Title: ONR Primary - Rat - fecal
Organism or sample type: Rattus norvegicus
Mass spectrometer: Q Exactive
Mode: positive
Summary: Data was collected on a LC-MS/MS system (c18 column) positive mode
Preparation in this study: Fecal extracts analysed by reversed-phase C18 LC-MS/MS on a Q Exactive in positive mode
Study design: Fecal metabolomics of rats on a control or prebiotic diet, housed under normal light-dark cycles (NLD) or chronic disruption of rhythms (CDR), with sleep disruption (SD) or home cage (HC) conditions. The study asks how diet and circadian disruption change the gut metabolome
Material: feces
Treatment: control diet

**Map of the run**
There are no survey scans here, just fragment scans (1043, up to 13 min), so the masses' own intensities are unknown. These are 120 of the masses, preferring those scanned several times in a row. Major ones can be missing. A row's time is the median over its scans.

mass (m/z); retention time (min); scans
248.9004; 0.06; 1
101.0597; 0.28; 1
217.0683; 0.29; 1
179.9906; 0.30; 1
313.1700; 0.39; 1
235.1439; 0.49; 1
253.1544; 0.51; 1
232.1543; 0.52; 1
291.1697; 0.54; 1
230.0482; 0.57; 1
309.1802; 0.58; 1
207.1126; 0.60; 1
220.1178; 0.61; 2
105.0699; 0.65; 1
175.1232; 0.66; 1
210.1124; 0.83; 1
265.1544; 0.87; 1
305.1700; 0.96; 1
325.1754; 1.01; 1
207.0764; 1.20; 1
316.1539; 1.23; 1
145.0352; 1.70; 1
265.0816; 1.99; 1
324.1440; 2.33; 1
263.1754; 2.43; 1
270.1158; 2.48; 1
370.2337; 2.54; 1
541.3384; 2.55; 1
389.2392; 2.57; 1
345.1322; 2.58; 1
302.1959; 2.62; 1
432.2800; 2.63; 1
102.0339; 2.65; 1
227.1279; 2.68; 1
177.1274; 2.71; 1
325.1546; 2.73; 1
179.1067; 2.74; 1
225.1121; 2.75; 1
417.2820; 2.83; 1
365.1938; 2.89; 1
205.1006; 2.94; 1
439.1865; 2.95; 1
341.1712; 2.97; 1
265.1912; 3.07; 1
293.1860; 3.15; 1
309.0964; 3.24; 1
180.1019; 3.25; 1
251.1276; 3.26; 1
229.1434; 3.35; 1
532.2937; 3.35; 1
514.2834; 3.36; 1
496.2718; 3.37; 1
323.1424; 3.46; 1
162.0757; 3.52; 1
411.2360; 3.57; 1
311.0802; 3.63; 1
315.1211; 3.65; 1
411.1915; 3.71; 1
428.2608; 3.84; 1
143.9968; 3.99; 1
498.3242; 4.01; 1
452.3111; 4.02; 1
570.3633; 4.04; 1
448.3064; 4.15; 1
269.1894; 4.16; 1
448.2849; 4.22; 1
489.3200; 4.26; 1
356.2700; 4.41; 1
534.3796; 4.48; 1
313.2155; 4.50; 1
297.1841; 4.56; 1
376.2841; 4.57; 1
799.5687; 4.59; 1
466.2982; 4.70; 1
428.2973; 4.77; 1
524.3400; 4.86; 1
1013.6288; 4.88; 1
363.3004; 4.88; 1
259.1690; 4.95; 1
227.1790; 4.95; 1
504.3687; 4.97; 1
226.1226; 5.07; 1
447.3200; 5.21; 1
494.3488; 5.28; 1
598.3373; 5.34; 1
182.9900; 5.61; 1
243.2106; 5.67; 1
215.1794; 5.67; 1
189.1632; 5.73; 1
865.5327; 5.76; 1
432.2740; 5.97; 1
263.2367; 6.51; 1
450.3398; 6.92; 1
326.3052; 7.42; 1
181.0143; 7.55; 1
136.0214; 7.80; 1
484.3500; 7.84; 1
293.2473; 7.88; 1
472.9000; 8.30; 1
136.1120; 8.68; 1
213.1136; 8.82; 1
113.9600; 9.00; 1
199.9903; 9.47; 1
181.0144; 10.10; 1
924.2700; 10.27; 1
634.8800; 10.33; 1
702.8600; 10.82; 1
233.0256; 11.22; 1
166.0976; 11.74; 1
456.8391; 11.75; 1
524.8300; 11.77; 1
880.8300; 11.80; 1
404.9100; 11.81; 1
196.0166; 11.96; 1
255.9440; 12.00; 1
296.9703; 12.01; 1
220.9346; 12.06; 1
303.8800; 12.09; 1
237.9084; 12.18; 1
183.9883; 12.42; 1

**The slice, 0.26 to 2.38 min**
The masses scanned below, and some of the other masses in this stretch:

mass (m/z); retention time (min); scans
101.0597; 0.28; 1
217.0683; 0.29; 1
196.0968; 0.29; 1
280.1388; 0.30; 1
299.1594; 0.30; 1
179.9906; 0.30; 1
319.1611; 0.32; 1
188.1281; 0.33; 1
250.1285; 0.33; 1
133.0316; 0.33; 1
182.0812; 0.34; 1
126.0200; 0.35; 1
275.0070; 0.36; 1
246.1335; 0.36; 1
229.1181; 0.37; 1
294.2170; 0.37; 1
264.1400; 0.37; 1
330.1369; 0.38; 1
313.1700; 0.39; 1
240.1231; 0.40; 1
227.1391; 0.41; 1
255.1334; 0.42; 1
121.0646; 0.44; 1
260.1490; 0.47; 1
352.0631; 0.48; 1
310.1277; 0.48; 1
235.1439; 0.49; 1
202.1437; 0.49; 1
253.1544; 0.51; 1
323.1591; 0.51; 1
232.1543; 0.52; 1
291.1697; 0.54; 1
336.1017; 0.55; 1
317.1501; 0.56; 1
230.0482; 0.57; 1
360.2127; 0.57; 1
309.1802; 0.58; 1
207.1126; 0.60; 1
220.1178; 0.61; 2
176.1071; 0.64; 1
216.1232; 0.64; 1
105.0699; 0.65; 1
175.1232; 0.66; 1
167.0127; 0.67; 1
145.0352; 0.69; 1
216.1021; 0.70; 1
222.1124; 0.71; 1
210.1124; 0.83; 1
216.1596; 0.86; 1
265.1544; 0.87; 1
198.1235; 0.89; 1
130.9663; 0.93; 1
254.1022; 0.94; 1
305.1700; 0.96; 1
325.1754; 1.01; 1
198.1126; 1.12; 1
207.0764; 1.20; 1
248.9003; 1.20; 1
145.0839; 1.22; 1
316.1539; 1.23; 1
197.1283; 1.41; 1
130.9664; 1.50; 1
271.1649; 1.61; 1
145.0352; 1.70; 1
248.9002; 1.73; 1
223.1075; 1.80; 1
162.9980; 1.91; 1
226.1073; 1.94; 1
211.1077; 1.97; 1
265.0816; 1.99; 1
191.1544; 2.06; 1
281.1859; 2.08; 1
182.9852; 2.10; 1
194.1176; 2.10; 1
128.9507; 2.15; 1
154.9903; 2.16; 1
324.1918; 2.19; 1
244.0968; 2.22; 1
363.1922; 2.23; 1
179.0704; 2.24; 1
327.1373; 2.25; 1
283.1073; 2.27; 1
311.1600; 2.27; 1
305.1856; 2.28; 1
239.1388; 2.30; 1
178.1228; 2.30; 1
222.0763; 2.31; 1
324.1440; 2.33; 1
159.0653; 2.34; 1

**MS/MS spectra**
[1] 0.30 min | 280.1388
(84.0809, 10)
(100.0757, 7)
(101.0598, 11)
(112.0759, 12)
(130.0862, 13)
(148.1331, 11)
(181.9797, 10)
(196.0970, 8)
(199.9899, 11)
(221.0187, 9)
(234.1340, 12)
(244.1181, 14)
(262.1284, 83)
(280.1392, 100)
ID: Fragments: 262.1284 C11H20NO6+, 244.1181 C11H18NO5+, 234.1340 C10H20NO5+, 130.0862 C6H12NO2+. Ion C11H22NO7+, likely [M+H]+ of C11H21NO7; structure open. Confidence 0.96.
Ranked candidates for C11H21NO7 [M+H]+:
- O=C(O)CCCCNCC(=O)C(O)C(O)C(O)CO 0.07
- N-(1-deoxy-fructopyranos-1-yl)-valine betaine, CC(C)C(NCC1(O)OCC(O)C(O)C1O)C(=O)O 0.03
- other 0.90

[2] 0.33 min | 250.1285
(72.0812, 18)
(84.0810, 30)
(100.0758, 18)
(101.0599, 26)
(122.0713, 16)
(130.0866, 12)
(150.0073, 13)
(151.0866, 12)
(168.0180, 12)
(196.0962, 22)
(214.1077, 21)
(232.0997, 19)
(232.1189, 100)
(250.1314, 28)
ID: Ion C10H20NO6+, likely [M+H]+ of C10H19NO6; structure open. Confidence 0.93.

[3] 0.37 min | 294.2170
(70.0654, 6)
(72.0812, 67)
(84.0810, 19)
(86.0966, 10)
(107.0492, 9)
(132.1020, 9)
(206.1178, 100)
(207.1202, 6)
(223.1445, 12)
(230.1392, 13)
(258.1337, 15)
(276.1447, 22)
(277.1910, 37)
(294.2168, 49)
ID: Fragment formulas: 277.1910 C16H25N2O2+, 206.1178 C12H16NO2+, 72.0812 C4H10N+. Ion formula C16H28N3O2+; adduct and structure open. Confidence 0.99.

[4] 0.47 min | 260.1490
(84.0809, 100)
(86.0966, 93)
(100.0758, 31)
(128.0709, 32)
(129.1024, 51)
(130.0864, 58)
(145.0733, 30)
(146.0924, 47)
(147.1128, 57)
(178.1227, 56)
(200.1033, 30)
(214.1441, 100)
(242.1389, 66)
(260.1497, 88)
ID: Tentative composition C12H22NO5+. Confidence 0.74.

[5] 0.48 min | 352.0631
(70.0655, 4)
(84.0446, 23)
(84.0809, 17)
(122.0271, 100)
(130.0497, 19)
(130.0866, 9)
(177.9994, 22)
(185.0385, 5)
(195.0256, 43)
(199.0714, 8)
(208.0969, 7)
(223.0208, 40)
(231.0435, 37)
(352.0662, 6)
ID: Ion formula C11H18N3O6S2+; adduct and structure open. Confidence 0.99. Likely class: Carboxylic acids and derivatives.
Ranked candidates:
- NC(CCC(=O)NC(CSSCC(N)C(=O)O)C(=O)O)C(=O)O as [M+H-H2O]+ 0.19
- NC(CCC(=O)NC1CSSCC(C(=O)O)NC1=O)C(=O)O as [M+H]+ 0.08
- other 0.73

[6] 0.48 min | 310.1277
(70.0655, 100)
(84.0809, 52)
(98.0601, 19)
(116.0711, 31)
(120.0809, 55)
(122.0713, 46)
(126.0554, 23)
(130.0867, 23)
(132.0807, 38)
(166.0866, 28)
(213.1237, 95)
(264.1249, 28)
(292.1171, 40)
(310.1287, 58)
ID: Tentative composition C15H20NO6+. Confidence 0.78.

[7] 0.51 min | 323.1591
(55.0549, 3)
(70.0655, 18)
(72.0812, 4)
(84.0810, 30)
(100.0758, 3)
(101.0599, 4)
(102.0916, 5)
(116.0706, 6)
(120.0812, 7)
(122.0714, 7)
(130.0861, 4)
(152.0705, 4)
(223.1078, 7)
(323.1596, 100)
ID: Fragment formulas: 223.1078 C11H15N2O3+, 84.0810 C5H10N+, 70.0655 C4H8N+. Ion formula C16H23N2O5+; adduct and structure open. Confidence 0.91.

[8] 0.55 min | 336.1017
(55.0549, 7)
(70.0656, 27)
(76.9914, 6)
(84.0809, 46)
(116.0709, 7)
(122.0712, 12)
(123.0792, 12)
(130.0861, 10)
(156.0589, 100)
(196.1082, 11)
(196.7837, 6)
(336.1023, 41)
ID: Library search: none. Formula candidates: C15H18N3O4S+ 0.51. The first would be C15H17N3O4S as [M+H]+. Low-mass fragments fit 122.0712 C6H8N3+, 116.0709 C5H10NO2+, 84.0809 C5H10N+, 70.0656 C4H8N+, 55.0549 C4H7+. Commonly read as 84.0809 (lysine or pipecolate immonium), 70.0656 (proline immonium), though other structures fit.

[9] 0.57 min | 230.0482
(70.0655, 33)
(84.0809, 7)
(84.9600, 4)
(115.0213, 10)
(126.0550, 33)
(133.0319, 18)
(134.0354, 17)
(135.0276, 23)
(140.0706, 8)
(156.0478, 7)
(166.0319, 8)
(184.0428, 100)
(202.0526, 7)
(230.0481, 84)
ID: Tentative composition C9H12NO4S+. Confidence 0.77.

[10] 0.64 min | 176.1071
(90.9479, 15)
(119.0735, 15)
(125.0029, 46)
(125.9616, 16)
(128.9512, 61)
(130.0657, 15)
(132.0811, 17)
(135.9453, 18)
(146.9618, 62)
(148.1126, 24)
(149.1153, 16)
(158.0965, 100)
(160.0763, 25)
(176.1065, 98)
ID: Ion formula C11H14NO+; adduct and structure open.

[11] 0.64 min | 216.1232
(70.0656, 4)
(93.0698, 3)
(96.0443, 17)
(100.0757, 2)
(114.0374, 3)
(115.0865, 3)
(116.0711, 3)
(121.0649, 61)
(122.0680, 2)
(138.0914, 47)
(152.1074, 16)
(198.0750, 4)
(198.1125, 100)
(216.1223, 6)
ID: Ion C10H18NO4+, likely [M+H]+ of C10H17NO4; structure open. Confidence 0.94.

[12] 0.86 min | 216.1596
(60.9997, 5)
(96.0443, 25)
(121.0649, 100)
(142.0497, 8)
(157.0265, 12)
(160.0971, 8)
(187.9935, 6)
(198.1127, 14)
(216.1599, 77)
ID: Fragment formulas: 160.0971 C7H14NO3+, 121.0649 C8H9O+, 96.0443 C5H6NO+. Ion C11H22NO3+, likely [M+H]+ of C11H21NO3; structure open. Confidence 0.83.
Ranked candidates for C11H21NO3 [M+H]+:
- CC(=O)CC(C)NC(CC(C)C)C(=O)O 0.07
- CCC=CCCCNC(C(=O)O)C(C)O 0.05
- CCC(C)C(NC(C)CC(C)=O)C(=O)O 0.03
- other 0.85

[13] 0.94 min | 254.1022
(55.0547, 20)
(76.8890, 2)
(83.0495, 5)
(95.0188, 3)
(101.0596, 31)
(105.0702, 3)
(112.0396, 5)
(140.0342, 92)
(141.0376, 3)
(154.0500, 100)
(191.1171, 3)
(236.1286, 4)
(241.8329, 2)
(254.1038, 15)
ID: Tentative composition C12H16NO5+. Confidence 0.84.

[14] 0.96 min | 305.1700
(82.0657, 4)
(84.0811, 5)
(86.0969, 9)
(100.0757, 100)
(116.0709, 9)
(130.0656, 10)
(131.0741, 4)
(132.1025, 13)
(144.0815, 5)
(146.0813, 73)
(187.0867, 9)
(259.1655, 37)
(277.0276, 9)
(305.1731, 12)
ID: Ion C13H25N2O6+, likely [M+H]+ of C13H24N2O6; structure open. Confidence 0.97. Likely class: Carboxylic acids and derivatives.
Ranked candidates for C13H24N2O6 [M+H]+:
- CCC(C)C(NC(=O)C(NC(C)C(=O)O)C(C)O)C(=O)O (in silico) 0.05
- CCC(C)C(NC(=O)C(C)NC(C(=O)O)C(C)O)C(=O)O (in silico) 0.05
- other 0.90

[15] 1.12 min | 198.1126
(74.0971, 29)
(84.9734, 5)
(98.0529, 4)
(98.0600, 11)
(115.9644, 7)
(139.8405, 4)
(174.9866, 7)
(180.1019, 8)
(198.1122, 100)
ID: Assigned ions: 98.0600 C5H8NO+, 74.0971 C4H12N+. Ion formula C10H16NO3+; adduct and structure open. Confidence 0.94.

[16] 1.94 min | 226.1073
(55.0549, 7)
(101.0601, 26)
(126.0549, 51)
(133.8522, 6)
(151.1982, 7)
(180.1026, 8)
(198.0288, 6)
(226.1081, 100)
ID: Ion C11H16NO4+, likely [M+H]+ of C11H15NO4; structure open. A better scan would help confirm this. Confidence 0.89.
Ranked candidates for C11H15NO4 [M+H]+:
- 5-(3-hydroxy-2-methyl-4-oxo-1-pyridinyl)pentanoic acid, Cc1c(O)c(=O)ccn1CCCCC(=O)O 0.15
- Cc1cc(O)cc(=O)n1CCCCC(=O)O (in silico) 0.05
- other 0.80

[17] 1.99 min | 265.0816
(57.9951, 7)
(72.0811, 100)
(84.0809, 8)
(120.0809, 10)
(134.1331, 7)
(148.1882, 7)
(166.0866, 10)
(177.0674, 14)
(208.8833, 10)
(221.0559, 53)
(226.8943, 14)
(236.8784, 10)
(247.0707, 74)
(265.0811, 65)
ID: Fragment formulas: 247.0707 C12H11N2O4+, 221.0559 C10H9N2O4+. Tentative composition C12H13N2O5+.

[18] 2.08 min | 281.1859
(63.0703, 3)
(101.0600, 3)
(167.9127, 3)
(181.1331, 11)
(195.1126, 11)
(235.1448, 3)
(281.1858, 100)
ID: Tentative composition C15H25N2O3+. Confidence 0.51.

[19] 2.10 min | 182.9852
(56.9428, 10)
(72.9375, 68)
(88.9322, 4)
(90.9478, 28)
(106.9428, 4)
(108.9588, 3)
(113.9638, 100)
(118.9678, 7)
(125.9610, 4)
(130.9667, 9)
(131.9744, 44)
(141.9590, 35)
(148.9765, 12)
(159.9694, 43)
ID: Reads as inorganic or metal-containing ion. Confidence 0.80.

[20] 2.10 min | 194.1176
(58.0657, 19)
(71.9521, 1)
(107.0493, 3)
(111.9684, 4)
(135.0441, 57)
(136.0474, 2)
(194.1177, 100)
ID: [M]+ of C11H16NO2; a weak lead is (4-carboxyphenyl)methyl-trimethylazanium, C[N+](C)(C)Cc1ccc(C(=O)O)cc1 or something close to it. Confidence 0.52.
Ranked candidates for C11H16NO2 [M]+:
- (4-carboxyphenyl)methyl-trimethylazanium, C[N+](C)(C)Cc1ccc(C(=O)O)cc1 0.48
- (3-carboxyphenyl)methyl-trimethylazanium, C[N+](C)(C)Cc1cccc(C(=O)O)c1 0.06
- other 0.46

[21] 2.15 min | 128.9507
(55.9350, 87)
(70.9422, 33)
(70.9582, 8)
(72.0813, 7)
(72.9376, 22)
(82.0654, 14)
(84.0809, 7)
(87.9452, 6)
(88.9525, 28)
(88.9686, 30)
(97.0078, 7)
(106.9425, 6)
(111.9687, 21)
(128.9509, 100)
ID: Reads as inorganic or metal-containing ion. Confidence 0.80.

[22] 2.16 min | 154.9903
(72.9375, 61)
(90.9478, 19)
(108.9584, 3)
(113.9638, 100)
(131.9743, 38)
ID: Reads as inorganic or metal-containing ion. Confidence 0.80.

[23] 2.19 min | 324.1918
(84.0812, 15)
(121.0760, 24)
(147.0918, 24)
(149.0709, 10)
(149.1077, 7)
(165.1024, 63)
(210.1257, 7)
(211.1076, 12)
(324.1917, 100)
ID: Ion C16H26N3O4+, likely [M+H]+ of C16H25N3O4; structure open. Confidence 0.75. Likely class: Carboxylic acids and derivatives. A better scan would help confirm this.

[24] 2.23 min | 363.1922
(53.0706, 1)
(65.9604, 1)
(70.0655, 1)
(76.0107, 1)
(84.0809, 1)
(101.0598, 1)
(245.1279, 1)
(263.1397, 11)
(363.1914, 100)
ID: Tentative composition C19H27N2O5+. A better scan would help confirm this. Confidence 0.70.
Ranked candidates for C19H26N2O5 [M+H]+:
- CC(C)(C)OC(=O)N1CCCC1C(=O)NC(Cc1ccccc1)C(=O)O 0.24
- CC(C)(C)OC(=O)NC(Cc1ccccc1)C(=O)N1CCCC1C(=O)O 0.12
- other 0.64

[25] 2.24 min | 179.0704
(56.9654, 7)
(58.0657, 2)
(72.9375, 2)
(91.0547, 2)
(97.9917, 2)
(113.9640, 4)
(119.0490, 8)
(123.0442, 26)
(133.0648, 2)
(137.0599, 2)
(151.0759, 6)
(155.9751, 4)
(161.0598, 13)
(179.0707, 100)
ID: Ion C10H11O3+, likely [M+H]+ of C10H10O3; structure open. Confidence 0.75.
Ranked candidates for C10H10O3 [M+H]+:
- 5,6-dihydroxy-2-methyl-2,3-dihydroinden-1-one, CC1Cc2cc(O)c(O)cc2C1=O 0.09
- Coniferyl aldehyde, COc1cc(C=CC=O)ccc1O 0.05
- other 0.86

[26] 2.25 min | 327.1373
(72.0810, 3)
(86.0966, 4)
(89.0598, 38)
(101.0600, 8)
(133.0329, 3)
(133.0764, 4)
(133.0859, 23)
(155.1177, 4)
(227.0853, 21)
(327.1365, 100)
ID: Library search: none. Formula candidates: C15H23N2O4S+ 0.86. The first would be C15H22N2O4S as [M+H]+. If C15H23N2O4S+: peaks explained: 227.0853 C10H15N2O2S+, 133.0764 C8H9N2+, 101.0600 C5H9O2+.

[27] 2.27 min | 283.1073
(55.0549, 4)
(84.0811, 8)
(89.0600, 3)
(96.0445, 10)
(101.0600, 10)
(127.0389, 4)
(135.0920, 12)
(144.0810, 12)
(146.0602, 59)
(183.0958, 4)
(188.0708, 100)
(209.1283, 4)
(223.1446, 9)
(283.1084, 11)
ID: Ion formula C16H15N2O3+; adduct and structure open. A better scan would help confirm this. Confidence 0.92.
Ranked candidates for C16H15N2O3 [M]+:
- O=C(O)C(Cc1c[nH]c2ccccc12)[n+]1cccc(O)c1 (in silico) 0.18
- other 0.82

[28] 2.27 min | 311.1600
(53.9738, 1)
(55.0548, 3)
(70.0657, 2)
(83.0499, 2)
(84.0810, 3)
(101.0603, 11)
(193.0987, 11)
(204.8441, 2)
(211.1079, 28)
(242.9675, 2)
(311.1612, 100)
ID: Ion C15H23N2O5+, likely [M+H]+ of C15H22N2O5; structure open. A better scan would help confirm this. Confidence 0.82.

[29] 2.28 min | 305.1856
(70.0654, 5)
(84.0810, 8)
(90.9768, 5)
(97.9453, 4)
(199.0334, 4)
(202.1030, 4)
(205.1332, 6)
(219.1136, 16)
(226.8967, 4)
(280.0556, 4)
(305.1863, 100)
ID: Tentative composition C17H25N2O3+. Confidence 0.58.
Ranked candidates for C17H24N2O3 [M+H]+:
- Cc1cccc(NC(=O)C2CCCN2C(=O)OC(C)(C)C)c1 0.17
- CCOC(=O)C(C#N)=CC1=C(N2CCCC2)CC(C)(C)OC1 0.06
- other 0.77

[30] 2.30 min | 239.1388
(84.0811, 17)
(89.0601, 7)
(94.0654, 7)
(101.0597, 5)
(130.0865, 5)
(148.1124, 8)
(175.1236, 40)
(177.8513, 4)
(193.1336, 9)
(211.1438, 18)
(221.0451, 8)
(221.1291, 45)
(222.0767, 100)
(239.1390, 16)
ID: Ion C12H19N2O3+, likely [M+H]+ of C12H18N2O3; structure open. Confidence 0.90.

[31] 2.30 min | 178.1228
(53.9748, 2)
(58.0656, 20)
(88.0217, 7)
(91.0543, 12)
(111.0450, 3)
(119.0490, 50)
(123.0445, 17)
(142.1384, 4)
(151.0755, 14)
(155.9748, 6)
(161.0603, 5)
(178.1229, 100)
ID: Ion formula C11H16NO+; adduct and structure open. A better scan would help confirm this. Confidence 0.98.
Ranked candidates for C11H16NO [M]+:
- (2-formylphenyl)methyl-trimethylazanium, C[N+](C)(C)Cc1ccccc1C=O 0.26
- trimethyl(phenacyl)azanium, C[N+](C)(C)CC(=O)c1ccccc1 0.16
- (3-formylphenyl)methyl-trimethylazanium, C[N+](C)(C)Cc1cccc(C=O)c1 0.08
- (4-formylphenyl)methyl-trimethylazanium, C[N+](C)(C)Cc1ccc(C=O)cc1 0.05
- other 0.45

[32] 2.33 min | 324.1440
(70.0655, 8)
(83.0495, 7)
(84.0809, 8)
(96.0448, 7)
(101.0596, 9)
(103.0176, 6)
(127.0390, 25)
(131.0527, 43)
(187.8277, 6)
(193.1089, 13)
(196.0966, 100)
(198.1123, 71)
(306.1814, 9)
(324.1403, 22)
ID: Tentative composition C16H22NO6+. Confidence 0.78.

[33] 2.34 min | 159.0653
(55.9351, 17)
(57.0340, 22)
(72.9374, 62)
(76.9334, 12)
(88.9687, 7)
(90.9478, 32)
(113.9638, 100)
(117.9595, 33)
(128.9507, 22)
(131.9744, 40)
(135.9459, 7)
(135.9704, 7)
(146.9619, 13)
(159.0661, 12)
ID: Tentative composition C7H11O4+. A better scan would help confirm this. Some main peaks are unassigned, so the spectrum may be mixed.

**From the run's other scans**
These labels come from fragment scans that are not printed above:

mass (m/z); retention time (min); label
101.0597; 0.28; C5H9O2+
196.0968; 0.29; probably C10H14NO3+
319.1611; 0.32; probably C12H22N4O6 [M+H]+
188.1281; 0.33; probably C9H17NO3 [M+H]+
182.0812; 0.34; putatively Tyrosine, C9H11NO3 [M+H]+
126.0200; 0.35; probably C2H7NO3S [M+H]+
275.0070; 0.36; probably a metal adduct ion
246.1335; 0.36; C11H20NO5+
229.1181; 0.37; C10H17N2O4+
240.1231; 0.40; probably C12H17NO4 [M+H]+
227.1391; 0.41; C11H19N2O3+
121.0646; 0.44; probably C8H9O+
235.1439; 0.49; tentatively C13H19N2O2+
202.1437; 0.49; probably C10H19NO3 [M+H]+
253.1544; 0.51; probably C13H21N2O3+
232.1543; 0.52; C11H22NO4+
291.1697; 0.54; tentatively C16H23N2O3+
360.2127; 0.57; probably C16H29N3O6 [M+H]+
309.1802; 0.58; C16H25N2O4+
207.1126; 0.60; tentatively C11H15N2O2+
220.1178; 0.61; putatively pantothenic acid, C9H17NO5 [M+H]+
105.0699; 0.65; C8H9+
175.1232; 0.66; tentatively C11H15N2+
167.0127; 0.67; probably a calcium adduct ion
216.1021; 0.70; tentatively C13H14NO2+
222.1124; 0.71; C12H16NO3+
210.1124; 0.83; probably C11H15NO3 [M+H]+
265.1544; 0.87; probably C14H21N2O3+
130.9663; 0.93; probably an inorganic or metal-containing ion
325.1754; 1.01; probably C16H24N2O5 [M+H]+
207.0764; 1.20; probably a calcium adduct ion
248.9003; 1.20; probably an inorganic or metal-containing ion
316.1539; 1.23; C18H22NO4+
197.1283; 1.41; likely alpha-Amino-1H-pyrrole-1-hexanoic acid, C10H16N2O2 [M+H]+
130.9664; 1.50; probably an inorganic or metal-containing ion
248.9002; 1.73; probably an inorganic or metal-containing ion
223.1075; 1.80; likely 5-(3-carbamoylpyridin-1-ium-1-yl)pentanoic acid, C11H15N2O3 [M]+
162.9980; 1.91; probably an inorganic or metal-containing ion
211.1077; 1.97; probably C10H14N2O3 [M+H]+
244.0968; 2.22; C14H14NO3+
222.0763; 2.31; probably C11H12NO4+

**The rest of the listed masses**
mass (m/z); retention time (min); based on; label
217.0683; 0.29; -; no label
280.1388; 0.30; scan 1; probably C11H21NO7 [M+H]+
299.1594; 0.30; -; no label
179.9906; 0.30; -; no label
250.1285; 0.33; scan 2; probably C10H19NO6 [M+H]+
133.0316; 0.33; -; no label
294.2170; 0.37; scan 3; C16H28N3O2+
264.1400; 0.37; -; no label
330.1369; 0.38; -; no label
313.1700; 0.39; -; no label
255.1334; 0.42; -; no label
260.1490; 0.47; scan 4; tentatively C12H22NO5+
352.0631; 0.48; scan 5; C11H18N3O6S2+
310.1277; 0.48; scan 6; tentatively C15H20NO6+
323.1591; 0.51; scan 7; C16H23N2O5+
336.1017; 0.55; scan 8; no label
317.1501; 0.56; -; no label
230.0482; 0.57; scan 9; tentatively C9H12NO4S+
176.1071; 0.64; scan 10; probably C11H14NO+
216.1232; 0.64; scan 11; probably C10H17NO4 [M+H]+
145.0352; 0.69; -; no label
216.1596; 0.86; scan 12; probably C11H21NO3 [M+H]+
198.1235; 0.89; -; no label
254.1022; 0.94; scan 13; tentatively C12H16NO5+
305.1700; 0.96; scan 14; probably C13H24N2O6 [M+H]+
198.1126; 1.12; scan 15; C10H16NO3+
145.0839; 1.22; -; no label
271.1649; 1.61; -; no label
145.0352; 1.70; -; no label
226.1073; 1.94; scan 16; probably C11H15NO4 [M+H]+
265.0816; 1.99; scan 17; tentatively C12H13N2O5+
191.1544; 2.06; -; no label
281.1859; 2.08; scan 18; tentatively C15H25N2O3+
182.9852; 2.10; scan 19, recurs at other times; probably an inorganic or metal-containing ion (perhaps background, or a peak's tail)
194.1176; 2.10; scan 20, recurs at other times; tentatively (4-carboxyphenyl)methyl-trimethylazanium or an isomer, C11H16NO2 [M]+, usually a lab contaminant (perhaps background, or a peak's tail)
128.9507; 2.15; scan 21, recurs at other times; probably an inorganic or metal-containing ion (perhaps background, or a peak's tail)
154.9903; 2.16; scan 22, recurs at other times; probably an inorganic or metal-containing ion (perhaps background, or a peak's tail)
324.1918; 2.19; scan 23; probably C16H25N3O4 [M+H]+
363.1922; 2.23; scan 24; tentatively C19H27N2O5+
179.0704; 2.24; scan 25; probably C10H10O3 [M+H]+
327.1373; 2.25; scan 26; no label
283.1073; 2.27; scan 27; probably C16H15N2O3+
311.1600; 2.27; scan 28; probably C15H22N2O5 [M+H]+
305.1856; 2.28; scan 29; tentatively C17H25N2O3+
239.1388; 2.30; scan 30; probably C12H18N2O3 [M+H]+
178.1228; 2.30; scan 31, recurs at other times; probably C11H16NO+ (perhaps background, or a peak's tail)
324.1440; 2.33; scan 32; tentatively C16H22NO6+
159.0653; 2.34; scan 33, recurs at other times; tentatively C7H11O4+ (the spectrum may be mixed) (perhaps background, or a peak's tail)